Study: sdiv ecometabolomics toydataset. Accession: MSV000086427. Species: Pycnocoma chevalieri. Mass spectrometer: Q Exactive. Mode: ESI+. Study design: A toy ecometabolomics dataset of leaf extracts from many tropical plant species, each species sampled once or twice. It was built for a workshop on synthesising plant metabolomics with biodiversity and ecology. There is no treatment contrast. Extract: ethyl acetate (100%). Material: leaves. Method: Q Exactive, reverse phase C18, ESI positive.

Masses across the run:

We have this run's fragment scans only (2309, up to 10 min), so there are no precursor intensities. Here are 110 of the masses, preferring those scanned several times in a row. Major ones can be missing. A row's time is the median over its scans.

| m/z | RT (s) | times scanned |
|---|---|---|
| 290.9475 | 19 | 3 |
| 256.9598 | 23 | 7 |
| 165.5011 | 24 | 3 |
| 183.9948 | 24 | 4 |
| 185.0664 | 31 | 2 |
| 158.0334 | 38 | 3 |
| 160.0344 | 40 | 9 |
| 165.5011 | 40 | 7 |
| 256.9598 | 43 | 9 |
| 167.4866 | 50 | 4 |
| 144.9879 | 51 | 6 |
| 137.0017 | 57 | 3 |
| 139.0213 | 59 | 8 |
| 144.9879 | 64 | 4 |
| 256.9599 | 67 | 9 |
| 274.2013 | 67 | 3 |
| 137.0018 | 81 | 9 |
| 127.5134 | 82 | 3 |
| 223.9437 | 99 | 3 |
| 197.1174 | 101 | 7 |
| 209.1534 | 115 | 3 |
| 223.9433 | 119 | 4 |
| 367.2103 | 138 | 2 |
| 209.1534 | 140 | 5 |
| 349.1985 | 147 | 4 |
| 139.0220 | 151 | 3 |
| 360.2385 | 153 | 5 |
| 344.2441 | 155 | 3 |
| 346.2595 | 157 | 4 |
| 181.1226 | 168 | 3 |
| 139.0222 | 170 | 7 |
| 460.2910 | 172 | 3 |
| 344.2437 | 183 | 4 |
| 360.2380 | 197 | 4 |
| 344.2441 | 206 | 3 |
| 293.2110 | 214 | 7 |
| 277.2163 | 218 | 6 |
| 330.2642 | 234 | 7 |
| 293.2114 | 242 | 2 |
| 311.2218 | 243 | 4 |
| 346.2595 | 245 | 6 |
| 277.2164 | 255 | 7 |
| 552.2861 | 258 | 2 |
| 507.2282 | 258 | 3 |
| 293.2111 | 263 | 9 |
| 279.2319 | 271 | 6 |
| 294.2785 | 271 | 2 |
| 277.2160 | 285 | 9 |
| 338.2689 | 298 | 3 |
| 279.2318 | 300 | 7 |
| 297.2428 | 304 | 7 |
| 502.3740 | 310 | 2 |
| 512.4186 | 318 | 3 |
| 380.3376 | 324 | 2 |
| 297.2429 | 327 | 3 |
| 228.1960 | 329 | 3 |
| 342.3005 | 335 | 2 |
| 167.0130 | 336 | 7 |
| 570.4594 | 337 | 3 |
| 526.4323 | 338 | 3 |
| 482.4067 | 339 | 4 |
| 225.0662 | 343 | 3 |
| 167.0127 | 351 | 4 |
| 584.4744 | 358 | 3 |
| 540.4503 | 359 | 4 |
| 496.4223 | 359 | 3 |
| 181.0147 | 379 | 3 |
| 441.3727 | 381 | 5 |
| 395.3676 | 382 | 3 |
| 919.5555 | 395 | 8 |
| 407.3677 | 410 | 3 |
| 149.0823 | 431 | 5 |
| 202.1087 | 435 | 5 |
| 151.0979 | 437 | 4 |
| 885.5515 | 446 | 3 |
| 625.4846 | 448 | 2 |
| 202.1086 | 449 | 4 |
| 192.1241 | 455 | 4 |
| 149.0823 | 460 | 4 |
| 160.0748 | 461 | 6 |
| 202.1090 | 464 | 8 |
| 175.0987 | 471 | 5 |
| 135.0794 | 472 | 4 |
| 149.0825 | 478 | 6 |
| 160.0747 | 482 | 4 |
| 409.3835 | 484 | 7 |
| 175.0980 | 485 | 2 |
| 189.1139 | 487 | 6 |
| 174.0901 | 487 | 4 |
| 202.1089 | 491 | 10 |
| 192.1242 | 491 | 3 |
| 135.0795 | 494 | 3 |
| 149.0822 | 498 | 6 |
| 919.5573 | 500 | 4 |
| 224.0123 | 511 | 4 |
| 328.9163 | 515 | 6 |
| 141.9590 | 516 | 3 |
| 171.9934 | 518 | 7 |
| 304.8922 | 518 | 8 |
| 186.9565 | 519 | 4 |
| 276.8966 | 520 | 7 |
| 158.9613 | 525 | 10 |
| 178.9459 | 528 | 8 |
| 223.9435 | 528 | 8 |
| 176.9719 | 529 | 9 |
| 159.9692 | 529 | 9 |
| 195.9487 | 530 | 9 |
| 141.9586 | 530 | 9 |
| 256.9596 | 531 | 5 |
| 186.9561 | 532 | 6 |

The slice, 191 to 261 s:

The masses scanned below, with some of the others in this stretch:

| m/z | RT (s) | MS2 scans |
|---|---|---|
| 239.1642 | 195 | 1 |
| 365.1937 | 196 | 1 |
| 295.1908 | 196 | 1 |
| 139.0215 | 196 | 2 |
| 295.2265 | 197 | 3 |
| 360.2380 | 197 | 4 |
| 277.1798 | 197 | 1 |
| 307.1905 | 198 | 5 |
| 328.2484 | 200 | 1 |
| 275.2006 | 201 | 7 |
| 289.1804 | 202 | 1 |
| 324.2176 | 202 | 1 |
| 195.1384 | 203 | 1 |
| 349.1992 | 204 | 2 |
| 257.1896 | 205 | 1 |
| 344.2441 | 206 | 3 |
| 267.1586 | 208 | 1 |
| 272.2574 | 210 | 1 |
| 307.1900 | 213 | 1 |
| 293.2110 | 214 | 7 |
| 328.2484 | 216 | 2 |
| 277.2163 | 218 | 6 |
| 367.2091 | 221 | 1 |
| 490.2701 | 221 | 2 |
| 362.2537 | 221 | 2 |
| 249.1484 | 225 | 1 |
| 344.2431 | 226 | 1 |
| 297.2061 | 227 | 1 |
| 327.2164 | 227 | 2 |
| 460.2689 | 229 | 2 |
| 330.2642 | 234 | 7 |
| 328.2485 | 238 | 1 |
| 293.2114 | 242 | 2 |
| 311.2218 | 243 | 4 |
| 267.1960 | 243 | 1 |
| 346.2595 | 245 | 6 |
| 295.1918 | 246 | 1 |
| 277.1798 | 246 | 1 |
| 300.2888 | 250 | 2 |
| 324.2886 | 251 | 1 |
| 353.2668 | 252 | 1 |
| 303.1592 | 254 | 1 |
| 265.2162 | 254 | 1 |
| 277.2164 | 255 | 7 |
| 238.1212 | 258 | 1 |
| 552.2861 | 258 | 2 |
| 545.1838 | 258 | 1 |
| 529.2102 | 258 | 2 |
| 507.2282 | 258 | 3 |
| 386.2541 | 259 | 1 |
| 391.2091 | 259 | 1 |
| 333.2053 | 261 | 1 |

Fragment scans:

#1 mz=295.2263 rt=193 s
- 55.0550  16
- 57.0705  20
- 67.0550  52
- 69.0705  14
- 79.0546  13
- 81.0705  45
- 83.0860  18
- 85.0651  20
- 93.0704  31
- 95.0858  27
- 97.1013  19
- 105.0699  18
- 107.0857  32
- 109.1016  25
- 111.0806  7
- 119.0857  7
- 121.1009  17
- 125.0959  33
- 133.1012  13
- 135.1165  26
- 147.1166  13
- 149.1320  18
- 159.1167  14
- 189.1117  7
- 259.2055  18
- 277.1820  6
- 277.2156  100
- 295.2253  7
Ion formula C18H31O3+; adduct and structure open. Estimated probability 1.00.
Annotated peaks:
55.0550 C4H7+
57.0705 C4H9+
67.0550 C5H7+
69.0705 C5H9+
79.0546 C6H7+
81.0705 C6H9+
83.0860 C6H11+
85.0651 C5H9O+
93.0704 C7H9+
95.0858 C7H11+
97.1013 C7H13+ loss of C11H18O3
105.0699 C8H9+ loss of C10H22O3
107.0857 C8H11+ loss of C10H20O3
109.1016 C8H13+ loss of C10H18O3
111.0806 C7H11O+ loss of C11H20O2
119.0857 C9H11+ loss of C9H20O3
121.1009 C9H13+ loss of C9H18O3
125.0959 C8H13O+ loss of C10H18O2
133.1012 C10H13+ loss of C8H18O3
135.1165 C10H15+ loss of C8H16O3
147.1166 C11H15+ loss of C7H16O3
149.1320 C11H17+ loss of C7H14O3
159.1167 C12H15+
259.2055 C18H27O+ loss of 2 H2O
277.2156 C18H29O2+ loss of H2O
295.2253 C18H31O3+ (precursor)

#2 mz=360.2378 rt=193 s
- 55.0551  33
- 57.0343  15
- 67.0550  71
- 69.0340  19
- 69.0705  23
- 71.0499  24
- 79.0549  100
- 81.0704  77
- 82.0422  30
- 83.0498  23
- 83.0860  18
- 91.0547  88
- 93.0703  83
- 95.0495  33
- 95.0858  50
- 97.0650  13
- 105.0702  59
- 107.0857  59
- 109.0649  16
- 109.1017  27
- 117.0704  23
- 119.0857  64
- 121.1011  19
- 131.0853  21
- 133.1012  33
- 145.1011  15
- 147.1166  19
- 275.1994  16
C18H34NO6+; most likely C18H30O6 as [M+NH4]+. No structure assigned. Estimated probability 0.97.
Annotated peaks:
55.0551 C4H7+
57.0343 C3H5O+
67.0550 C5H7+
69.0340 C4H5O+
69.0705 C5H9+
71.0499 C4H7O+
79.0549 C6H7+
81.0704 C6H9+
83.0498 C5H7O+
83.0860 C6H11+
91.0547 C7H7+
93.0703 C7H9+
95.0495 C6H7O+
95.0858 C7H11+
97.0650 C6H9O+
105.0702 C8H9+
107.0857 C8H11+
109.0649 C7H9O+
109.1017 C8H13+
117.0704 C9H9+
119.0857 C9H11+
121.1011 C9H13+
131.0853 C10H11+
133.1012 C10H13+
145.1011 C11H13+
147.1166 C11H15+

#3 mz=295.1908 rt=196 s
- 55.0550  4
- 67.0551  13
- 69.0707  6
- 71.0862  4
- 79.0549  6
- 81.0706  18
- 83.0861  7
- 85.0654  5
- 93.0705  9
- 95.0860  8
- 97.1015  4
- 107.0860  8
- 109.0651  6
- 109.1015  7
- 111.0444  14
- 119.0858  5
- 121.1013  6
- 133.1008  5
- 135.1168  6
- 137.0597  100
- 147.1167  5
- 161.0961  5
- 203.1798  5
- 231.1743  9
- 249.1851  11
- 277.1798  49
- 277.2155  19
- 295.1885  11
Ion formula C17H27O4+; adduct and structure open. Estimated probability 0.99.
Annotated peaks:
55.0550 C4H7+
67.0551 C5H7+
69.0707 C5H9+
79.0549 C6H7+
81.0706 C6H9+
83.0861 C6H11+
85.0654 C5H9O+
93.0705 C7H9+
95.0860 C7H11+
97.1015 C7H13+ loss of C10H14O4
107.0860 C8H11+ loss of C9H16O4
109.0651 C7H9O+ loss of C10H18O3
109.1015 C8H13+ loss of C9H14O4
111.0444 C6H7O2+ loss of C11H20O2
119.0858 C9H11+ loss of C8H16O4
121.1013 C9H13+ loss of C8H14O4
133.1008 C10H13+ loss of C7H14O4
135.1168 C10H15+ loss of C7H12O4
137.0597 C8H9O2+ loss of C9H18O2
147.1167 C11H15+ loss of C6H12O4
161.0961 C11H13O+ loss of C6H14O3
203.1798 C15H23+ loss of C2H4O4
231.1743 C16H23O+ loss of CH2O2 + H2O
249.1851 C16H25O2+ loss of CH2O2
277.1798 C17H25O3+ loss of H2O
295.1885 C17H27O4+ (precursor)

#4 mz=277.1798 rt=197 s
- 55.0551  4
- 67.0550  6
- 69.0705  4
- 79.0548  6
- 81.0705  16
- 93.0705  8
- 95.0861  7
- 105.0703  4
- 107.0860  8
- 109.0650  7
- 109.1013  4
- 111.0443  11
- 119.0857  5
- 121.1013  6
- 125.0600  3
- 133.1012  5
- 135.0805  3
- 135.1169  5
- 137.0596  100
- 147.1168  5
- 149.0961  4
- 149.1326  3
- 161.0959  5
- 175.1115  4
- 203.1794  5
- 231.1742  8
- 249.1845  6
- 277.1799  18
Ion formula C17H25O3+; adduct and structure open. Estimated probability 1.00.
Annotated peaks:
67.0550 C5H7+
79.0548 C6H7+ loss of C11H18O3
81.0705 C6H9+ loss of C11H16O3
93.0705 C7H9+ loss of C10H16O3
95.0861 C7H11+ loss of C10H14O3
107.0860 C8H11+ loss of C9H14O3
109.0650 C7H9O+ loss of C10H16O2
109.1013 C8H13+ loss of C9H12O3
111.0443 C6H7O2+ loss of C11H18O
119.0857 C9H11+ loss of C8H14O3
121.1013 C9H13+ loss of C8H12O3
133.1012 C10H13+ loss of C7H12O3
135.1169 C10H15+ loss of C7H10O3
137.0596 C8H9O2+ loss of C9H16O
147.1168 C11H15+ loss of C6H10O3
149.0961 C10H13O+ loss of C7H12O2
161.0959 C11H13O+ loss of C6H12O2
175.1115 C12H15O+ loss of C5H10O2
203.1794 C15H23+ loss of C2H2O3
231.1742 C16H23O+ loss of CH2O2
249.1845 C16H25O2+ loss of CO
277.1799 C17H25O3+ (precursor)

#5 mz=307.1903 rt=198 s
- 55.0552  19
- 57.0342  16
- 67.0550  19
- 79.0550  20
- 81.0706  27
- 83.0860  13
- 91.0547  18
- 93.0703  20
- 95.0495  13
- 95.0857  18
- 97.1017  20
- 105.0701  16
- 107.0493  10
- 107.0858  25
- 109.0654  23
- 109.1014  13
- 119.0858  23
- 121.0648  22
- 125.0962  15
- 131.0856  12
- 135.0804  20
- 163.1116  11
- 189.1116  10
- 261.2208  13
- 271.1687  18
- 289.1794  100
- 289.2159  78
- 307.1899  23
Elutes with scan 2, and the two masses fit one molecule, C18H30O6, as [M+NH4]+ there and [M+H-2H2O]+ here. Without that clue: Tentatively the lipid FA 18:5;O2 (C18H26O4, [M+H]+). This scan alone may not settle the call. Estimated probability 0.63.
Annotated peaks:
55.0552 C4H7+
57.0342 C3H5O+
67.0550 C5H7+
79.0550 C6H7+
81.0706 C6H9+
83.0860 C6H11+
91.0547 C7H7+
93.0703 C7H9+
95.0495 C6H7O+
95.0857 C7H11+
97.1017 C7H13+
105.0701 C8H9+
107.0493 C7H7O+
107.0858 C8H11+
109.0654 C7H9O+ loss of C11H18O3
109.1014 C8H13+ loss of C10H14O4
119.0858 C9H11+ loss of C9H16O4
121.0648 C8H9O+ loss of C10H18O3
125.0962 C8H13O+ loss of C10H14O3
131.0856 C10H11+ loss of C8H16O4
135.0804 C9H11O+ loss of C9H16O3
163.1116 C11H15O+ loss of C7H12O3
189.1116 C9H17O4+ loss of C9H10
271.1687 C18H23O2+ loss of 2 H2O
289.1794 C18H25O3+ loss of H2O
307.1899 C18H27O4+ (precursor)

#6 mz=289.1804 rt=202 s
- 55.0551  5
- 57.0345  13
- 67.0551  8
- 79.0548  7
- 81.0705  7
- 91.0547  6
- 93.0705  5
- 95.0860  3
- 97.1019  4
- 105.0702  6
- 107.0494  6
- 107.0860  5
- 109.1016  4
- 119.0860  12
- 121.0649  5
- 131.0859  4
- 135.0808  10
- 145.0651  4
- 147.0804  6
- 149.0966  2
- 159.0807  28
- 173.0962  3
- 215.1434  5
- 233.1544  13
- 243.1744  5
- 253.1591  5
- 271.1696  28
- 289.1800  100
Comes out with scan 5, and together they fit one molecule, C18H26O4, as [M+H]+ there and [M+H-H2O]+ here. So this ion is probably C18H25O3+.
Annotated peaks:
55.0551 C4H7+
57.0345 C3H5O+
67.0551 C5H7+
79.0548 C6H7+
81.0705 C6H9+
91.0547 C7H7+ loss of C11H18O3
93.0705 C7H9+ loss of C11H16O3
95.0860 C7H11+ loss of C11H14O3
97.1019 C7H13+ loss of C11H12O3
105.0702 C8H9+ loss of C10H16O3
107.0494 C7H7O+ loss of C11H18O2
107.0860 C8H11+ loss of C10H14O3
109.1016 C8H13+ loss of C10H12O3
119.0860 C9H11+ loss of C9H14O3
121.0649 C8H9O+ loss of C10H16O2
131.0859 C10H11+ loss of C8H14O3
135.0808 C9H11O+ loss of C9H14O2
145.0651 C10H9O+ loss of C8H16O2
147.0804 C10H11O+ loss of C8H14O2
149.0966 C10H13O+ loss of C8H12O2
159.0807 C11H11O+ loss of C7H14O2
173.0962 C12H13O+ loss of C6H12O2
215.1434 C15H19O+ loss of C3H6O2
233.1544 C15H21O2+ loss of C3H4O
243.1744 C17H23O+ loss of CH2O2
253.1591 C18H21O+ loss of 2 H2O
271.1696 C18H23O2+ loss of H2O
289.1800 C18H25O3+ (precursor)

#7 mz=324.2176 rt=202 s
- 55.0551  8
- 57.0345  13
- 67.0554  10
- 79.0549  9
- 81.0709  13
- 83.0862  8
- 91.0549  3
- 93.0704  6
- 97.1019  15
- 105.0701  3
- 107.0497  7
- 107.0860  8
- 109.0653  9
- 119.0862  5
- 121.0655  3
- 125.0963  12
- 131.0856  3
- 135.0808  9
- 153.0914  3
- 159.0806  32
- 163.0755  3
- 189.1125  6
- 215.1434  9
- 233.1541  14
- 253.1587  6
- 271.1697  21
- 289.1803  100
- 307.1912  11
Comes out with scan 5, and the two masses fit one molecule, C18H26O4, as [M+H]+ there and [M+NH4]+ here. So this ion is probably C18H30NO4+.
Annotated peaks:
55.0551 C4H7+
57.0345 C3H5O+
67.0554 C5H7+
79.0549 C6H7+
81.0709 C6H9+
83.0862 C6H11+
93.0704 C7H9+
97.1019 C7H13+
107.0497 C7H7O+
107.0860 C8H11+
109.0653 C7H9O+
119.0862 C9H11+
125.0963 C8H13O+ loss of C10H17NO3
135.0808 C9H11O+ loss of C9H19NO3
159.0806 C11H11O+
189.1125 C9H17O4+ loss of C9H13N
215.1434 C15H19O+
233.1541 C15H21O2+ loss of C3H9NO2
253.1587 C18H21O+
271.1697 C18H23O2+ loss of 2 H2O + NH3
289.1803 C18H25O3+ loss of H2O + NH3
307.1912 C18H27O4+ loss of NH3

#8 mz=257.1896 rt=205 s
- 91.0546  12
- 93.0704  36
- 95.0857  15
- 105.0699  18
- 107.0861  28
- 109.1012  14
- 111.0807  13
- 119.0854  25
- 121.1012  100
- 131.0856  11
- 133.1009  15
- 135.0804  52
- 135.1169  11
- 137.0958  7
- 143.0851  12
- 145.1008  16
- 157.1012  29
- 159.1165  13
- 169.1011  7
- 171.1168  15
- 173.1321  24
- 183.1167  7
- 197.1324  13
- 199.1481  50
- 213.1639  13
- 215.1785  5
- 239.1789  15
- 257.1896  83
Ion formula C18H25O+; adduct and structure open. Estimated probability 1.00. Likely class: Prenol lipids.
Annotated peaks:
91.0546 C7H7+ loss of C11H18O
93.0704 C7H9+ loss of C11H16O
95.0857 C7H11+ loss of C11H14O
105.0699 C8H9+ loss of C10H16O
107.0861 C8H11+ loss of C10H14O
109.1012 C8H13+ loss of C10H12O
111.0807 C7H11O+ loss of C11H14
119.0854 C9H11+ loss of C9H14O
121.1012 C9H13+ loss of C9H12O
131.0856 C10H11+ loss of C8H14O
133.1009 C10H13+ loss of C8H12O
135.0804 C9H11O+ loss of C9H14
135.1169 C10H15+ loss of C8H10O
137.0958 C9H13O+ loss of C9H12
143.0851 C11H11+ loss of C7H14O
145.1008 C11H13+ loss of C7H12O
157.1012 C12H13+ loss of C6H12O
159.1165 C12H15+ loss of C6H10O
169.1011 C13H13+ loss of C5H12O
171.1168 C13H15+ loss of C5H10O
173.1321 C13H17+ loss of C5H8O
183.1167 C14H15+ loss of C4H10O
197.1324 C15H17+ loss of C3H8O
199.1481 C15H19+ loss of C3H6O
213.1639 C16H21+ loss of C2H4O
239.1789 C18H23+ loss of H2O
257.1896 C18H25O+ (precursor)

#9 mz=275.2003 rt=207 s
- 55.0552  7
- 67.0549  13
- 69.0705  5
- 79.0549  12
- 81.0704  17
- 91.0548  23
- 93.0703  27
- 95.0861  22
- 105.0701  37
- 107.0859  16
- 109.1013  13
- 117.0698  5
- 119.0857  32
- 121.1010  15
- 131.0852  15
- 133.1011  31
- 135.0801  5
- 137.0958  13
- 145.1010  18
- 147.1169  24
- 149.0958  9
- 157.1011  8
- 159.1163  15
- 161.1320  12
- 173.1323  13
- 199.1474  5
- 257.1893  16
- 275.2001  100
Ion formula C18H27O2+; adduct and structure open. Estimated probability 1.00.
Annotated peaks:
55.0552 C4H7+
67.0549 C5H7+
69.0705 C5H9+
79.0549 C6H7+ loss of C12H20O2
81.0704 C6H9+ loss of C12H18O2
91.0548 C7H7+ loss of C11H20O2
93.0703 C7H9+ loss of C11H18O2
95.0861 C7H11+ loss of C11H16O2
105.0701 C8H9+ loss of C10H18O2
107.0859 C8H11+ loss of C10H16O2
109.1013 C8H13+ loss of C10H14O2
117.0698 C9H9+ loss of C9H18O2
119.0857 C9H11+ loss of C9H16O2
121.1010 C9H13+ loss of C9H14O2
131.0852 C10H11+ loss of C8H16O2
133.1011 C10H13+ loss of C8H14O2
135.0801 C9H11O+ loss of C9H16O
137.0958 C9H13O+ loss of C9H14O
145.1010 C11H13+ loss of C7H14O2
147.1169 C11H15+ loss of C7H12O2
149.0958 C10H13O+ loss of C8H14O
157.1011 C12H13+ loss of C6H14O2
159.1163 C12H15+ loss of C6H12O2
161.1320 C12H17+ loss of C6H10O2
173.1323 C13H17+ loss of C5H10O2
199.1474 C15H19+ loss of C3H8O2
257.1893 C18H25O+ loss of H2O
275.2001 C18H27O2+ (precursor)

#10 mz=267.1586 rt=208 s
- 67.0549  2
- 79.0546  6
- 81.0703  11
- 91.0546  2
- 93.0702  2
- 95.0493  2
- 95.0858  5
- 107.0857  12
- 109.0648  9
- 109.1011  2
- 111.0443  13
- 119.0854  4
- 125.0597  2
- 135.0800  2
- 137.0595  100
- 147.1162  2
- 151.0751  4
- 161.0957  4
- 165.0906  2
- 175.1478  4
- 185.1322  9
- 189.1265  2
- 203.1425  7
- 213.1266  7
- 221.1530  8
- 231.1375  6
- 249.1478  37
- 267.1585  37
Ion formula C15H23O4+; adduct and structure open. Estimated probability 1.00.
Annotated peaks:
79.0546 C6H7+ loss of C9H16O4
81.0703 C6H9+ loss of C9H14O4
95.0858 C7H11+ loss of C8H12O4
107.0857 C8H11+ loss of C7H12O4
109.0648 C7H9O+ loss of C8H14O3
111.0443 C6H7O2+ loss of C9H16O2
119.0854 C9H11+ loss of C6H12O4
137.0595 C8H9O2+ loss of C7H14O2
175.1478 C13H19+ loss of C2H4O4
185.1322 C14H17+
203.1425 C14H19O+ loss of CH2O2 + H2O
213.1266 C15H17O+ loss of 3 H2O
221.1530 C14H21O2+ loss of CH2O2
231.1375 C15H19O2+ loss of 2 H2O
249.1478 C15H21O3+ loss of H2O
267.1585 C15H23O4+ (precursor)

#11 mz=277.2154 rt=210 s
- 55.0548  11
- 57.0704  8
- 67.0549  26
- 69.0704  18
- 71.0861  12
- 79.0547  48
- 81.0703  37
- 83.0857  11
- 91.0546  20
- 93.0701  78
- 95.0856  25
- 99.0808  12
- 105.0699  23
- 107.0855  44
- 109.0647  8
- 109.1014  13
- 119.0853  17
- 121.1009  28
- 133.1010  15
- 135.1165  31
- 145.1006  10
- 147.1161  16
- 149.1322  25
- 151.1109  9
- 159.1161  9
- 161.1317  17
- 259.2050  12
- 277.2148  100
Ion formula C18H29O2+; adduct and structure open. Estimated probability 1.00.
Annotated peaks:
55.0548 C4H7+
57.0704 C4H9+
67.0549 C5H7+
69.0704 C5H9+
71.0861 C5H11+
79.0547 C6H7+ loss of C12H22O2
81.0703 C6H9+ loss of C12H20O2
83.0857 C6H11+ loss of C12H18O2
91.0546 C7H7+ loss of C11H22O2
93.0701 C7H9+ loss of C11H20O2
95.0856 C7H11+ loss of C11H18O2
99.0808 C6H11O+ loss of C12H18O
105.0699 C8H9+ loss of C10H20O2
107.0855 C8H11+ loss of C10H18O2
109.0647 C7H9O+ loss of C11H20O
109.1014 C8H13+ loss of C10H16O2
119.0853 C9H11+ loss of C9H18O2
121.1009 C9H13+ loss of C9H16O2
133.1010 C10H13+ loss of C8H16O2
135.1165 C10H15+ loss of C8H14O2
145.1006 C11H13+ loss of C7H16O2
149.1322 C11H17+ loss of C7H12O2
259.2050 C18H27O+ loss of H2O
277.2148 C18H29O2+ (precursor)

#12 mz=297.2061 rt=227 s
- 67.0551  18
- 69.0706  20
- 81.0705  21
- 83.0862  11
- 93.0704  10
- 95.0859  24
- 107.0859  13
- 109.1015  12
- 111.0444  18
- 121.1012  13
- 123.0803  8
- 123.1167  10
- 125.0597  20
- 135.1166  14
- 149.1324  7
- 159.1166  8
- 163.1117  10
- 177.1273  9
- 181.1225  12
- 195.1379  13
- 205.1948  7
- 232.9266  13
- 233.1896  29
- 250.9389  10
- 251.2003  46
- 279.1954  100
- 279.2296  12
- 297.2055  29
Ion formula C17H29O4+; adduct and structure open. Estimated probability 0.99.
Annotated peaks:
67.0551 C5H7+
69.0706 C5H9+
81.0705 C6H9+
83.0862 C6H11+
93.0704 C7H9+
95.0859 C7H11+
107.0859 C8H11+ loss of C9H18O4
109.1015 C8H13+ loss of C9H16O4
111.0444 C6H7O2+ loss of C11H22O2
121.1012 C9H13+ loss of C8H16O4
123.0803 C8H11O+ loss of C9H18O3
123.1167 C9H15+ loss of C8H14O4
125.0597 C7H9O2+ loss of C10H20O2
135.1166 C10H15+ loss of C7H14O4
149.1324 C11H17+ loss of C6H12O4
159.1166 C12H15+
163.1117 C11H15O+ loss of C6H14O3
177.1273 C12H17O+ loss of C5H12O3
181.1225 C11H17O2+ loss of C6H12O2
195.1379 C12H19O2+ loss of C5H10O2
205.1948 C15H25+ loss of C2H4O4
233.1896 C16H25O+ loss of CH2O2 + H2O
251.2003 C16H27O2+ loss of CH2O2
279.1954 C17H27O3+ loss of H2O
297.2055 C17H29O4+ (precursor)

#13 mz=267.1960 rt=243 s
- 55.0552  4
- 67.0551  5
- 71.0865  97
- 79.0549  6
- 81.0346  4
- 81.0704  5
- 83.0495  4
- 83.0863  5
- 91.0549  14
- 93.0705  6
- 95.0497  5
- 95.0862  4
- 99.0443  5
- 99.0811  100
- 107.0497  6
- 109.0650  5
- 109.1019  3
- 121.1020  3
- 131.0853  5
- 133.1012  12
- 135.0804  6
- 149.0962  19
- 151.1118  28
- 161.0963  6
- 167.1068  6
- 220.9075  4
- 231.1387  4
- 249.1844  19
Ion formula C16H27O3+; adduct and structure open. Estimated probability 1.00.
Annotated peaks:
55.0552 C4H7+
67.0551 C5H7+
71.0865 C5H11+ loss of C11H16O3
79.0549 C6H7+ loss of C10H20O3
81.0704 C6H9+ loss of C10H18O3
83.0495 C5H7O+ loss of C11H20O2
83.0863 C6H11+ loss of C10H16O3
91.0549 C7H7+ loss of C9H20O3
93.0705 C7H9+ loss of C9H18O3
95.0497 C6H7O+ loss of C10H20O2
95.0862 C7H11+ loss of C9H16O3
99.0443 C5H7O2+ loss of C11H20O
99.0811 C6H11O+ loss of C10H16O2
107.0497 C7H7O+ loss of C9H20O2
109.0650 C7H9O+ loss of C9H18O2
131.0853 C10H11+
133.1012 C10H13+ loss of C6H14O3
135.0804 C9H11O+ loss of C7H16O2
149.0962 C10H13O+ loss of C6H14O2
151.1118 C10H15O+ loss of C6H12O2
167.1068 C10H15O2+ loss of C6H12O
249.1844 C16H25O2+ loss of H2O

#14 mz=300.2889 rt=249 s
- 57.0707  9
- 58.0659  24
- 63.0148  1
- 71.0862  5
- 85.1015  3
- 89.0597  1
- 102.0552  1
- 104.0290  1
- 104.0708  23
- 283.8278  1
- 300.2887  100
Ion formula C18H38NO2+; adduct and structure open. Estimated probability 1.00.
Ranked candidates:
laurcetium, CCCCCCCCCCCC[N+](C)(C)CC(=O)OCC as [M]+ 0.06
carboxymethyl-dimethyl-tetradecylazanium, CCCCCCCCCCCCCC[N+](C)(C)CC(=O)O as [M+H]+ 0.04
something else 0.90
Annotated peaks:
57.0707 C4H9+
58.0659 C3H8N+
71.0862 C5H11+
85.1015 C6H13+
104.0708 C4H10NO2+ loss of C14H28
300.2887 C18H38NO2+ (precursor)

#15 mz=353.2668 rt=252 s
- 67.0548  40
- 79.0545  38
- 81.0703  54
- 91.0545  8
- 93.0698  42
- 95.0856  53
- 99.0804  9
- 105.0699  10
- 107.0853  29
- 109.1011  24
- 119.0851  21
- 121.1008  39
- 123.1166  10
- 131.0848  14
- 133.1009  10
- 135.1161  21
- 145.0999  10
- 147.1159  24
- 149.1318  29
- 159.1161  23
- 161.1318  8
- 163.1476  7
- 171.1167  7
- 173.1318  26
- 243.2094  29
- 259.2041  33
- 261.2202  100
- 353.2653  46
Lipid MG 18:3 (C21H36O4, [M+H]+); chains and positions are not fixed. Estimated probability 0.92.
Annotated peaks:
67.0548 C5H7+
79.0545 C6H7+
81.0703 C6H9+
91.0545 C7H7+
93.0698 C7H9+
95.0856 C7H11+
99.0804 C6H11O+
105.0699 C8H9+
107.0853 C8H11+
109.1011 C8H13+
119.0851 C9H11+
121.1008 C9H13+
123.1166 C9H15+
131.0848 C10H11+
133.1009 C10H13+
135.1161 C10H15+
149.1318 C11H17+
163.1476 C12H19+ loss of C9H18O4
171.1167 C13H15+
173.1318 C13H17+
261.2202 C18H29O+ loss of C3H8O3
353.2653 C21H37O4+ (precursor)

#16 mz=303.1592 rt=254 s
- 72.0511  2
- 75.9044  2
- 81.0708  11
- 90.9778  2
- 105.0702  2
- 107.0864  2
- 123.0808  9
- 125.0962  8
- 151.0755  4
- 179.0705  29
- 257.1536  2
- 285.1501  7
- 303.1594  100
Ion formula C18H23O4+; adduct and structure open. Estimated probability 0.99.
Annotated peaks:
81.0708 C6H9+
105.0702 C8H9+ loss of C10H14O4
107.0864 C8H11+ loss of C10H12O4
123.0808 C8H11O+ loss of C10H12O3
125.0962 C8H13O+ loss of C10H10O3
151.0755 C9H11O2+ loss of C9H12O2
179.0705 C10H11O3+ loss of C8H12O
257.1536 C17H21O2+ loss of CH2O2
285.1501 C18H21O3+ loss of H2O
303.1594 C18H23O4+ (precursor)

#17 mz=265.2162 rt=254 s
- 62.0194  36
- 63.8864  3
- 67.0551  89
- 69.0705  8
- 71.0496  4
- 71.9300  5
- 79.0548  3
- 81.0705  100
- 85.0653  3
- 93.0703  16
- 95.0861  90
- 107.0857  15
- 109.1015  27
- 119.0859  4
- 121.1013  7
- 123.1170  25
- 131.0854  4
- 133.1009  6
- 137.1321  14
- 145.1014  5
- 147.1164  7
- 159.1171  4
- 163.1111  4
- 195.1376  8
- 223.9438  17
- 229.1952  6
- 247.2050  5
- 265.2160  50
Ion formula C17H29O2+; adduct and structure open. Estimated probability 1.00. Likely class: Fatty Acyls.
Annotated peaks:
67.0551 C5H7+ loss of C12H22O2
69.0705 C5H9+ loss of C12H20O2
81.0705 C6H9+ loss of C11H20O2
93.0703 C7H9+ loss of C10H20O2
95.0861 C7H11+ loss of C10H18O2
107.0857 C8H11+ loss of C9H18O2
109.1015 C8H13+ loss of C9H16O2
119.0859 C9H11+ loss of C8H18O2
121.1013 C9H13+ loss of C8H16O2
123.1170 C9H15+ loss of C8H14O2
131.0854 C10H11+
133.1009 C10H13+ loss of C7H16O2
137.1321 C10H17+ loss of C7H12O2
145.1014 C11H13+
147.1164 C11H15+ loss of C6H14O2
163.1111 C11H15O+ loss of C6H14O
195.1376 C12H19O2+ loss of C5H10
229.1952 C17H25+ loss of 2 H2O
247.2050 C17H27O+ loss of H2O
265.2160 C17H29O2+ (precursor)

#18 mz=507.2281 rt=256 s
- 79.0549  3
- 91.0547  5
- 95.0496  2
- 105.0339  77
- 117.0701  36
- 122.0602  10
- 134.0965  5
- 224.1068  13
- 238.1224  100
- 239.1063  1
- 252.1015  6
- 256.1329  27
Putatively Asperphenamate (C32H30N2O4, [M+H]+): O=C(NC(COC(=O)C(Cc1ccccc1)NC(=O)c1ccccc1)Cc1ccccc1)c1ccccc1 No standard was run, so an isomer is possible.
Annotated peaks:
79.0549 C6H7+ (*c1ccccc1)
91.0547 C7H7+ benzyl/tropylium
95.0496 C6H7O+
105.0339 C7H5O+ benzoyl
117.0701 C9H9+
122.0602 C7H8NO+ (*NC(=O)c1ccccc1)
134.0965 C9H12N+
224.1068 C15H14NO+ (*C(Cc1ccccc1)NC(=O)c1ccccc1)
238.1224 C16H16NO+ (*CC(Cc1ccccc1)NC(=O)c1ccccc1)
239.1063 C16H15O2+
252.1015 C16H14NO2+
256.1329 C16H18NO2+

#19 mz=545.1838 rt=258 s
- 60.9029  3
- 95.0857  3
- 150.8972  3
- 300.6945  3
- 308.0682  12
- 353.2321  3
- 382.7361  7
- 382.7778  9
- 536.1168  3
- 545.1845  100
Appears at about the same time as scan 18, and the two masses fit one molecule, C32H30N2O4, as [M+H]+ there and [M+K]+ here. That would make the ion C32H30KN2O4+.

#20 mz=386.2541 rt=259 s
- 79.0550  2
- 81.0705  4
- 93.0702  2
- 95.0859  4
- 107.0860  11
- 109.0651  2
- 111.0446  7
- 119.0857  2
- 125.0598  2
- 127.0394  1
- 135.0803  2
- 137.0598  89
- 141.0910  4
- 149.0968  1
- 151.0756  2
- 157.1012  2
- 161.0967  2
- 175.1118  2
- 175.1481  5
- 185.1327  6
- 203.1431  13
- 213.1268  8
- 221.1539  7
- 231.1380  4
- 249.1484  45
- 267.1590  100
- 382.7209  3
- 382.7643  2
C20H36NO6+; most likely C20H32O6 as [M+NH4]+. No structure assigned. Estimated probability 0.77.
Annotated peaks:
81.0705 C6H9+
95.0859 C7H11+
107.0860 C8H11+
111.0446 C6H7O2+
137.0598 C8H9O2+
141.0910 C8H13O2+
175.1481 C13H19+
185.1327 C14H17+
203.1431 C14H19O+
221.1539 C14H21O2+ loss of C6H15NO4
267.1590 C15H23O4+ loss of C5H13NO2

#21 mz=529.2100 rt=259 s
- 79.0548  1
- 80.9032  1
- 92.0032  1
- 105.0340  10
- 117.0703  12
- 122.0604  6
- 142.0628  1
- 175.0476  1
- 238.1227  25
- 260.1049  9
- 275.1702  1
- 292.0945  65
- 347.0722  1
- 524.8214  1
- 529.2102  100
Comes out with scan 18, and together they fit one molecule, C32H30N2O4, as [M+H]+ there and [M+Na]+ here. Asperphenamate, C32H30N2O4, [M+Na]+, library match (level 2). SMILES O=C(NC(COC(=O)C(Cc1ccccc1)NC(=O)c1ccccc1)Cc1ccccc1)c1ccccc1.
Annotated peaks:
105.0340 C7H5O+ benzoyl
117.0703 C9H9+
122.0604 C7H8NO+ (*NC(=O)c1ccccc1)
238.1227 C16H16NO+ (*CC(Cc1ccccc1)NC(=O)c1ccccc1)
260.1049 C16H15NNaO+
292.0945 C16H15NNaO3+
529.2102 C32H30N2NaO4+ (precursor)

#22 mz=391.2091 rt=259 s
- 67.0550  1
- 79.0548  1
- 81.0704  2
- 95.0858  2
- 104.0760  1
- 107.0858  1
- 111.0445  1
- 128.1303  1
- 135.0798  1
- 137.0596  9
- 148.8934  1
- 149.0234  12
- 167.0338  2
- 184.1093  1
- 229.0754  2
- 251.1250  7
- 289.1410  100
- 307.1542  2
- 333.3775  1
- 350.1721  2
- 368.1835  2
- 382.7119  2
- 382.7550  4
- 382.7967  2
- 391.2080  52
Elutes with scan 20, and the two masses fit one molecule, C20H32O6, as [M+NH4]+ there and [M+Na]+ here. That would make the ion C20H32NaO6+.
Annotated peaks:
137.0596 C8H9O2+
149.0234 C8H5O3+
251.1250 C12H20NaO4+ loss of C8H12O2
289.1410 C15H22NaO4+ loss of C5H10O2
391.2080 C20H32NaO6+ (precursor)

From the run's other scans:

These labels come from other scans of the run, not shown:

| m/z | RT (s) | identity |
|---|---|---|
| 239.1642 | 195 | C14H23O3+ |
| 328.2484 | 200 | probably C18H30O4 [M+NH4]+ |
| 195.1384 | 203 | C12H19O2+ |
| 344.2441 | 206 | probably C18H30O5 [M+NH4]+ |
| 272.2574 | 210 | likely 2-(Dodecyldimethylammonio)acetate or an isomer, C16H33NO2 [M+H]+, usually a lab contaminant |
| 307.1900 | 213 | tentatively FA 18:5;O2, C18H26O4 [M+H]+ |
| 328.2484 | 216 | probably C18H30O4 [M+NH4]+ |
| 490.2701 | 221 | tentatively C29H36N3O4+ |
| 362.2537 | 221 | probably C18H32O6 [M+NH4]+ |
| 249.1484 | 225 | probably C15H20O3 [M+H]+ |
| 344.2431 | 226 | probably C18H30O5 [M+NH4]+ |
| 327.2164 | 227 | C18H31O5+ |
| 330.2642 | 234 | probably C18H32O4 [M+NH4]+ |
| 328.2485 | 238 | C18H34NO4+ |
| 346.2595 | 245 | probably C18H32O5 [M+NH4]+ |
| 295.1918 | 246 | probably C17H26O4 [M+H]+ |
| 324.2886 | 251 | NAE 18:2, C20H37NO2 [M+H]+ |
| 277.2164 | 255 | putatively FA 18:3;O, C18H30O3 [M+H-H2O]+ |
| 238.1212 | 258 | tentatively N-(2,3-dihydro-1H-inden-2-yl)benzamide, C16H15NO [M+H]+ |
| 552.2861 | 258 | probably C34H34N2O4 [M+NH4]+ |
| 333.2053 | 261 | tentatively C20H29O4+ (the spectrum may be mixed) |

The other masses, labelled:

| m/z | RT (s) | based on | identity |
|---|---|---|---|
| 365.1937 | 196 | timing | probably [M+Na]+ of the molecule that gives 360.2380 (C18H30O6) |
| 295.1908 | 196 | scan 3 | C17H27O4+ |
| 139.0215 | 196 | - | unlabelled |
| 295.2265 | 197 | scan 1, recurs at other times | C18H31O3+ (perhaps background, or a peak's tail) |
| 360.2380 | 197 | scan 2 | probably C18H30O6 [M+NH4]+ |
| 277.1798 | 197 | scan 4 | C17H25O3+ |
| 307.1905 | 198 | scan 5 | tentatively FA 18:5;O2, C18H26O4 [M+H]+ |
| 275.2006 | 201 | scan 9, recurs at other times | C18H27O2+ (perhaps background, or a peak's tail) |
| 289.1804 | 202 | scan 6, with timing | probably [M+H-H2O]+ of the molecule that gives 307.1905 (tentatively FA 18:5;O2) |
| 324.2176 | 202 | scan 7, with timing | probably [M+NH4]+ of the molecule that gives 307.1905 (tentatively FA 18:5;O2) |
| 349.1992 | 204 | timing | probably [M+Na]+ of the molecule that gives 344.2441 (C18H30O5) |
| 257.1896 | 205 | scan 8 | C18H25O+ |
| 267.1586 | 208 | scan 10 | C15H23O4+ |
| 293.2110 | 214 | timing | probably [M+H-H2O]+ of the molecule that gives 328.2484 (C18H30O4) |
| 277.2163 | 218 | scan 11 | C18H29O2+ |
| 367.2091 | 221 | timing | probably [M+Na]+ of the molecule that gives 362.2537 (C18H32O6) |
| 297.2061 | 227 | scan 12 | C17H29O4+ |
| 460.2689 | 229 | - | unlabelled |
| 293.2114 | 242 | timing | probably [M+H-2H2O]+ of the molecule that gives 346.2595 (C18H32O5) |
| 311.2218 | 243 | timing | probably [M+H-H2O]+ of the molecule that gives 346.2595 (C18H32O5) |
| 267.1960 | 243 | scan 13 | C16H27O3+ |
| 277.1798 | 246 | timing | probably [M+H-H2O]+ of the molecule that gives 295.1918 (C17H26O4) |
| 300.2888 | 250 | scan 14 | C18H38NO2+ |
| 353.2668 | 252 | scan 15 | MG 18:3, C21H36O4 [M+H]+ |
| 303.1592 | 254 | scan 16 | C18H23O4+ |
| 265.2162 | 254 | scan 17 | C17H29O2+ |
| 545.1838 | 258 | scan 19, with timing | probably [M+K]+ of the molecule that gives 507.2282 (putatively Asperphenamate) |
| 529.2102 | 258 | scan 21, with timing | probably [M+Na]+ of the molecule that gives 507.2282 (putatively Asperphenamate) |
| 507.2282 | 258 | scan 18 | putatively Asperphenamate, C32H30N2O4 [M+H]+ |
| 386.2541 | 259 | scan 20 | probably C20H32O6 [M+NH4]+ |
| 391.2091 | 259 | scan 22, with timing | probably [M+Na]+ of the molecule that gives 386.2541 (C20H32O6) |

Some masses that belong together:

- At 197 s, 2 masses probably come from one molecule, C18H30O6: 360.2380 [M+NH4]+ and 365.1937 [M+Na]+.
- At 198 s, 3 masses probably come from one molecule, tentatively FA 18:5;O2 (C18H26O4): 307.1905 [M+H]+, 324.2176 [M+NH4]+ and 289.1804 [M+H-H2O]+.
- At 206 s, 2 masses probably come from one molecule, C18H30O5: 344.2441 [M+NH4]+ and 349.1992 [M+Na]+.
- At 216 s, 2 masses probably come from one molecule, C18H30O4: 328.2484 [M+NH4]+ and 293.2110 [M+H-H2O]+.
- At 221 s, 2 masses probably come from one molecule, C18H32O6: 362.2537 [M+NH4]+ and 367.2091 [M+Na]+.
- At 245 s, 3 masses probably come from one molecule, C18H32O5: 346.2595 [M+NH4]+, 311.2218 [M+H-H2O]+ and 293.2114 [M+H-2H2O]+.
- At 246 s, 2 masses probably come from one molecule, C17H26O4: 295.1918 [M+H]+ and 277.1798 [M+H-H2O]+.
- At 258 s, 3 masses probably come from one molecule, putatively Asperphenamate (C32H30N2O4): 507.2282 [M+H]+, 529.2102 [M+Na]+ and 545.1838 [M+K]+.
- At 259 s, 2 masses probably come from one molecule, C20H32O6: 386.2541 [M+NH4]+ and 391.2091 [M+Na]+.